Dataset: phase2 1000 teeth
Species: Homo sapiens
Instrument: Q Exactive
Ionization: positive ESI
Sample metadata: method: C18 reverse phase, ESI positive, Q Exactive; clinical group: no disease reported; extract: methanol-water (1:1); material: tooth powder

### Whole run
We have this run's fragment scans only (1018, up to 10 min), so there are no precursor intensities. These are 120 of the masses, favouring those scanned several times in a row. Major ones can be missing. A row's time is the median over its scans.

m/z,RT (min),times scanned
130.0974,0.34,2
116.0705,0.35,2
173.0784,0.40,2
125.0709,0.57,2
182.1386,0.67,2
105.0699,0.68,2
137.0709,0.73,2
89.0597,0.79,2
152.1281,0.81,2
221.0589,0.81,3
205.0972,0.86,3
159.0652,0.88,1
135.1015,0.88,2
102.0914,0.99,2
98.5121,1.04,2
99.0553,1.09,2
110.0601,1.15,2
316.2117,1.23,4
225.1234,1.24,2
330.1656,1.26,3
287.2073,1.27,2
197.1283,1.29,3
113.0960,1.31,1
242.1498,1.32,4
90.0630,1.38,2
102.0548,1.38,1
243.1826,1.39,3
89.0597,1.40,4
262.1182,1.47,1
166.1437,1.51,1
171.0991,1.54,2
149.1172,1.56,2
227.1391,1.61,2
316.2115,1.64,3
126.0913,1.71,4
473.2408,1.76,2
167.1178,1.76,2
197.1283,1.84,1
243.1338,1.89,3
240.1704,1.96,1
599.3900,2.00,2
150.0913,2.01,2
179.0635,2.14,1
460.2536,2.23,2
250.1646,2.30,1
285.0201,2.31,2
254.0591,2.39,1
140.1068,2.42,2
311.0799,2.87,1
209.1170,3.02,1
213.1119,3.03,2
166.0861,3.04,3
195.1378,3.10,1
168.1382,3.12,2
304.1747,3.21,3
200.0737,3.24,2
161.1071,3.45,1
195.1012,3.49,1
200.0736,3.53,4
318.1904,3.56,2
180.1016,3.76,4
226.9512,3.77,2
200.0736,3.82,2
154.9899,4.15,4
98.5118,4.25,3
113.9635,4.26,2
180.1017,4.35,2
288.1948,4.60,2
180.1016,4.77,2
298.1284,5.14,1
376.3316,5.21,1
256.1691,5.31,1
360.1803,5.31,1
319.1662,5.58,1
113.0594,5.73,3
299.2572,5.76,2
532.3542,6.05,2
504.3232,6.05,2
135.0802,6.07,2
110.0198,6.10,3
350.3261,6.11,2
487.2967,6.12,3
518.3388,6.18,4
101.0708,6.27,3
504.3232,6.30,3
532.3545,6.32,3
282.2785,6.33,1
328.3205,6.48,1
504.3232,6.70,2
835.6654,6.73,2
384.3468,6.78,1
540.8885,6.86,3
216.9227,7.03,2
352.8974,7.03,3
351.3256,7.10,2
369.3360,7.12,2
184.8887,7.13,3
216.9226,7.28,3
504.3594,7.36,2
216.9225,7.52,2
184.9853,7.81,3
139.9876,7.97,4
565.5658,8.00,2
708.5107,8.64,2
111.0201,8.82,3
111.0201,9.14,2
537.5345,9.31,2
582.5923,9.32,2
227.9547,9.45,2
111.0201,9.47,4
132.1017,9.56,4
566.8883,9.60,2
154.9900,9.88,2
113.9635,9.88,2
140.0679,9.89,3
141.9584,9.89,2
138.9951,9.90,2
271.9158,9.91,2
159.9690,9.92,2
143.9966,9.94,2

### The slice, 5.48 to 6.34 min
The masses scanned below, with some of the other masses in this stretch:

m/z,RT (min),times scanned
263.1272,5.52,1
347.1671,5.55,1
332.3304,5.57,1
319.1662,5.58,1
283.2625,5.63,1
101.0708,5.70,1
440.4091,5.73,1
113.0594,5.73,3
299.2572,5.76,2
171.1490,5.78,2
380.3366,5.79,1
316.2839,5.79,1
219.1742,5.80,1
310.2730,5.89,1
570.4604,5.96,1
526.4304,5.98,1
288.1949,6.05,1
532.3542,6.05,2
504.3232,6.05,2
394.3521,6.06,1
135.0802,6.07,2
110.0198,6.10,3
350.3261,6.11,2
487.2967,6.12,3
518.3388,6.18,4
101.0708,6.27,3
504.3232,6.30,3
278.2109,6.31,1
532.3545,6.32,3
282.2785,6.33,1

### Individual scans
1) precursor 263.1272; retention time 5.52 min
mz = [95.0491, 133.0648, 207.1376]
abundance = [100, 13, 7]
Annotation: Ion formula C15H19O4+; adduct and structure open. Confidence 1.00.
Fragment ions:
- m/z 207.1376 C13H19O2+ (loss of C2O2)
- m/z 133.0648 C9H9O+
- m/z 95.0491 C6H7O+

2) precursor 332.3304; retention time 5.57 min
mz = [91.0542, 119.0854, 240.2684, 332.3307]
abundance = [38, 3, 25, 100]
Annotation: Benzyl-dimethyl-tetradecylammonium, CCCCCCCCCCCCCC[N+](C)(C)Cc1ccccc1 or a close isomer (C23H42N, [M]+). Confidence 0.99. Class: Benzene and substituted derivatives.
Fragment ions:
- m/z 332.3307 C23H42N+ (precursor)
- m/z 240.2684 C16H34N+ (loss of C7H8)
- m/z 119.0854 C9H11+
- m/z 91.0542 C7H7+

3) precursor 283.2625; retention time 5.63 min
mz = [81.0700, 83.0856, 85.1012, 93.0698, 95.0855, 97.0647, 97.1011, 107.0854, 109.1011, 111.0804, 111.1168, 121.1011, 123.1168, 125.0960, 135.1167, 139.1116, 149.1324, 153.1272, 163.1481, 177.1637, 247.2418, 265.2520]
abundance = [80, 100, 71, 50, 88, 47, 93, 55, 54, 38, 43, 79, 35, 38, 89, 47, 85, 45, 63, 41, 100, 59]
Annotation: Ion formula C18H35O2+; adduct and structure open. Confidence 1.00.
Fragment ions:
- m/z 265.2520 C18H33O+ (loss of H2O)
- m/z 247.2418 C18H31+ (loss of 2 H2O)
- m/z 153.1272 C10H17O+
- m/z 149.1324 C11H17+
- m/z 139.1116 C9H15O+
- m/z 135.1167 C10H15+
- m/z 125.0960 C8H13O+
- m/z 123.1168 C9H15+
- m/z 121.1011 C9H13+
- m/z 111.1168 C8H15+
- m/z 111.0804 C7H11O+
- m/z 109.1011 C8H13+
- m/z 107.0854 C8H11+
- m/z 97.1011 C7H13+
- m/z 97.0647 C6H9O+
- m/z 95.0855 C7H11+
- m/z 93.0698 C7H9+
- m/z 85.1012 C6H13+
- m/z 83.0856 C6H11+
- m/z 81.0700 C6H9+

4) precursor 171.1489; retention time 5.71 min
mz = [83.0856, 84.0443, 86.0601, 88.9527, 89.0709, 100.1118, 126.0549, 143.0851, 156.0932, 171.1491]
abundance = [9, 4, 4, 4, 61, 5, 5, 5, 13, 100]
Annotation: C9H19N2O+; most likely C9H18N2O as [M+H]+. No structure assigned. Confidence 0.95.
Fragment ions:
- m/z 171.1491 C9H19N2O+ (precursor)
- m/z 100.1118 C6H14N+ (loss of C3H5NO)
- m/z 89.0709 C3H9N2O+ (loss of C6H10)
- m/z 86.0601 C4H8NO+ (loss of C5H11N)
- m/z 84.0443 C4H6NO+ (loss of C5H13N)
- m/z 83.0856 C6H11+ (loss of C3H8N2O)

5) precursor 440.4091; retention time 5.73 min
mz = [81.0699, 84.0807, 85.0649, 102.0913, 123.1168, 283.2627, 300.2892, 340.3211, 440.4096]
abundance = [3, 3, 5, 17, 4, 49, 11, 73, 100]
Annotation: C27H54NO3+; most likely C27H53NO3 as [M+H]+. No structure assigned. Confidence 0.97. Class: Fatty Acyls.
Chance of each structure for C27H53NO3 [M+H]+:
- CCCCCCCCCCCCCCCC(=O)OCCN1C(C)(C)CC(O)CC1(C)C (in silico), p=0.20
- other, p=0.80
Fragment ions:
- m/z 440.4096 C27H54NO3+ (precursor)
- m/z 340.3211 C21H42NO2+
- m/z 300.2892 C18H38NO2+
- m/z 283.2627 C18H35O2+
- m/z 123.1168 C9H15+
- m/z 102.0913 C5H12NO+
- m/z 85.0649 C5H9O+
- m/z 84.0807 C5H10N+
- m/z 81.0699 C6H9+

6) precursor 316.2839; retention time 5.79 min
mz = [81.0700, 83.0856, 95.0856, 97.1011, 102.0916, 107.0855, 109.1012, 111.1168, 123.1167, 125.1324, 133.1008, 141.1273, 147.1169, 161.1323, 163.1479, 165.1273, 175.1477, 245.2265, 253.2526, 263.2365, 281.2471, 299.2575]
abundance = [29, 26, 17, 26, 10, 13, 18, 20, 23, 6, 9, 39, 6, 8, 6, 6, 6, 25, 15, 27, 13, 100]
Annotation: C18H38NO3+; most likely C18H34O3 as [M+NH4]+. No structure assigned. Confidence 0.93. Class: Fatty Acyls.
Chance of each structure for C18H34O3 [M+NH4]+:
- 10-Oxooctadecanoic acid, CCCCCCCCC(=O)CCCCCCCCC(=O)O, p=0.28
- FA 18:1+1O, CCCCCCCCC1OC1CCCCCCCC(=O)O, p=0.05
- other, p=0.67
Fragment ions:
- m/z 299.2575 C18H35O3+ (loss of NH3)
- m/z 281.2471 C18H33O2+ (loss of H2O + NH3)
- m/z 263.2365 C18H31O+ (loss of 2 H2O + NH3)
- m/z 253.2526 C17H33O+ (loss of CH5NO2)
- m/z 245.2265 C18H29+
- m/z 165.1273 C11H17O+
- m/z 163.1479 C12H19+
- m/z 161.1323 C12H17+
- m/z 147.1169 C11H15+
- m/z 141.1273 C9H17O+
- m/z 133.1008 C10H13+
- m/z 125.1324 C9H17+
- m/z 123.1167 C9H15+
- m/z 111.1168 C8H15+
- m/z 109.1012 C8H13+
- m/z 107.0855 C8H11+
- m/z 97.1011 C7H13+
- m/z 95.0856 C7H11+
- m/z 83.0856 C6H11+
- m/z 81.0700 C6H9+

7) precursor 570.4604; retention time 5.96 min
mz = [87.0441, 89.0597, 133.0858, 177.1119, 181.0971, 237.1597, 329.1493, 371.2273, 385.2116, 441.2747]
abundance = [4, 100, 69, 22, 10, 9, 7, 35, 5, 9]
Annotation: C29H64NO9+; most likely C29H60O9 as [M+NH4]+. No structure assigned. Confidence 0.94. Class: Organooxygen compounds.
Chance of each structure for C29H60O9 [M+NH4]+:
- CCCCCCCCCCCC(C)OCCOCCOCCOCCOCCOCCOCCOCCO, p=0.26
- CCCCCCCCCCCCCOCCOCCOCCOCCOCCOCCOCCOCCO, p=0.14
- CCCCCCCCCCC(CC)OCCOCCOCCOCCOCCOCCOCCOCCO (in silico), p=0.04
- CCCCCCC(CCCCCC)OCCOCCOCCOCCOCCOCCOCCOCCO (in silico), p=0.03
- other, p=0.53
Fragment ions:
- m/z 371.2273 C16H35O9+
- m/z 177.1119 C8H17O4+
- m/z 133.0858 C6H13O3+
- m/z 89.0597 C4H9O2+
- m/z 87.0441 C4H7O2+

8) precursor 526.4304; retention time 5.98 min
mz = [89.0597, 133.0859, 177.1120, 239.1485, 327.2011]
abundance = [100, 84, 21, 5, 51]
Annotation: C27H60NO8+; most likely C27H56O8 as [M+NH4]+. No structure assigned. Confidence 0.99. Class: Organooxygen compounds.
Chance of each structure for C27H56O8 [M+NH4]+:
- CCCCCCCCCCCCCOCCOCCOCCOCCOCCOCCOCCO, p=0.19
- CCCCCCCCCCCC(C)OCCOCCOCCOCCOCCOCCOCCO (in silico), p=0.10
- other, p=0.71
Fragment ions:
- m/z 327.2011 C14H31O8+
- m/z 239.1485 C10H23O6+

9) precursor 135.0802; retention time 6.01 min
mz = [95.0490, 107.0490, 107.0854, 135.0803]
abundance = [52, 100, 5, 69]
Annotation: Ion formula C9H11O+; adduct and structure open. Confidence 1.00. Class: Phenol ethers.
Fragment ions:
- m/z 135.0803 C9H11O+ (precursor)
- m/z 107.0854 C8H11+ (loss of CO)
- m/z 107.0490 C7H7O+ (loss of C2H4)
- m/z 95.0490 C6H7O+ (loss of C3H4)

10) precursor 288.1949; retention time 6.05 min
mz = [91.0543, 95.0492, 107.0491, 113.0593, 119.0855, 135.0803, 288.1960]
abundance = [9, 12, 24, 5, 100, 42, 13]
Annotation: C18H26NO2+; most likely C18H22O2 as [M+NH4]+. No structure assigned. Confidence 0.98. Class: Benzene and substituted derivatives.
Chance of each structure for C18H22O2 [M+NH4]+:
- Dicumyl peroxide, CC(C)(OOC(C)(C)c1ccccc1)c1ccccc1, p=0.10
- other, p=0.90
Fragment ions:
- m/z 288.1960 C18H26NO2+ (precursor)
- m/z 135.0803 C9H11O+
- m/z 119.0855 C9H11+
- m/z 113.0593 C6H9O2+
- m/z 107.0491 C7H7O+
- m/z 95.0492 C6H7O+
- m/z 91.0543 C7H7+

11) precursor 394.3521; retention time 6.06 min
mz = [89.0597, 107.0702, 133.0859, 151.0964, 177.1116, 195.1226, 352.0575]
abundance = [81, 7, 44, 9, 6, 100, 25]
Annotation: C21H48NO5+; most likely C21H44O5 as [M+NH4]+. No structure assigned. Confidence 0.97. Class: Organooxygen compounds.
Chance of each structure for C21H44O5 [M+NH4]+:
- 2-[2-[2-(2-tridecoxyethoxy)ethoxy]ethoxy]ethanol, CCCCCCCCCCCCCOCCOCCOCCOCCO, p=0.13
- 2-[2-[2-(2-tridecan-7-yloxyethoxy)ethoxy]ethoxy]ethanol, CCCCCCC(CCCCCC)OCCOCCOCCOCCO, p=0.06
- CCCCCCCCCCCC(C)OCCOCCOCCOCCO (in silico), p=0.04
- other, p=0.77
Fragment ions:
- m/z 195.1226 C8H19O5+
- m/z 151.0964 C6H15O4+
- m/z 107.0702 C4H11O3+

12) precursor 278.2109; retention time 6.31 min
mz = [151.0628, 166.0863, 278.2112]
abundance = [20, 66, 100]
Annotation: Best structure, with high confidence: 2-Ethylhexyl 4-(dimethylamino)benzoate, CCCCC(CC)COC(=O)c1ccc(N(C)C)cc1 (C17H27NO2, [M+H]+). Confidence 0.93. Class: Benzene and substituted derivatives.
Chance of each structure for C17H27NO2 [M+H]+:
- 2-Ethylhexyl 4-(dimethylamino)benzoate, CCCCC(CC)COC(=O)c1ccc(N(C)C)cc1, p=0.93
- other, p=0.07
Fragment ions:
- m/z 278.2112 C17H28NO2+ (precursor)
- m/z 166.0863 C9H12NO2+
- m/z 151.0628 C8H9NO2+•

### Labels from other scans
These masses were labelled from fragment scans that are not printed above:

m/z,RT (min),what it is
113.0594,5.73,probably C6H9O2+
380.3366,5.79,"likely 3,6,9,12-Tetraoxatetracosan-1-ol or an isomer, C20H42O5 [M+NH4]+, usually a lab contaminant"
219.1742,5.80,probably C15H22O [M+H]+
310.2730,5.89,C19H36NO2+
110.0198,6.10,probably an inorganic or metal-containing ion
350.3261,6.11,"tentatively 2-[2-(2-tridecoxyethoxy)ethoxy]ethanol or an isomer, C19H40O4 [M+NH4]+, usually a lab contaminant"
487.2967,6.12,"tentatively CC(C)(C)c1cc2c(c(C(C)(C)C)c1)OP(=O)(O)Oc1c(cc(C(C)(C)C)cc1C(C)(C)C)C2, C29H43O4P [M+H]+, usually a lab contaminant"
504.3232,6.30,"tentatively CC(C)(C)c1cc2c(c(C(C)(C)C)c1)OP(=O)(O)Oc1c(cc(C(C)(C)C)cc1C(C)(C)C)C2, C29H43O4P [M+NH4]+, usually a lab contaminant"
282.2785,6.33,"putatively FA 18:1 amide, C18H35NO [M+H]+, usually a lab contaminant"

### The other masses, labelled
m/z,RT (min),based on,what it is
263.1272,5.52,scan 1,C15H19O4+
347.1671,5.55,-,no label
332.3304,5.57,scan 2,"Benzyl-dimethyl-tetradecylammonium or an isomer, C23H42N [M]+, usually a lab contaminant"
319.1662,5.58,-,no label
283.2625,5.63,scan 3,C18H35O2+
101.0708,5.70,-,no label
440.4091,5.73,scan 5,probably C27H53NO3 [M+H]+
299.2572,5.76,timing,probably [M+H]+ of the molecule that gives 316.2839 (C18H34O3)
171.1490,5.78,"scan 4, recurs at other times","probably C9H18N2O [M+H]+ (perhaps background, or a peak's tail)"
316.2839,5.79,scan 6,probably C18H34O3 [M+NH4]+
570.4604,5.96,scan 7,probably C29H60O9 [M+NH4]+
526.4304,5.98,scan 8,probably C27H56O8 [M+NH4]+
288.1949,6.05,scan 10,probably C18H22O2 [M+NH4]+
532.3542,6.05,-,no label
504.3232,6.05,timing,"probably [M+NH4]+ of the molecule that gives 487.2967 (C29H43O4P), usually a lab contaminant"
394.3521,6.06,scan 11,probably C21H44O5 [M+NH4]+
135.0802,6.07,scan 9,C9H11O+
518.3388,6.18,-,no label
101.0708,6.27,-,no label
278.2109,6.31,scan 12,"2-Ethylhexyl 4-(dimethylamino)benzoate, C17H27NO2 [M+H]+"
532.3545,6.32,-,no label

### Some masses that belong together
- At 5.79 min, 2 masses probably come from one molecule, C18H34O3: 316.2839 [M+NH4]+ and 299.2572 [M+H]+.
- At 6.12 min, 2 masses probably come from one molecule, tentatively CC(C)(C)c1cc2c(c(C(C)(C)C)c1)OP(=O)(O)Oc1c(cc(C(C)(C)C)cc1C(C)(C)C)C2 (C29H43O4P), usually a lab contaminant: 487.2967 [M+H]+ and 504.3232 [M+NH4]+.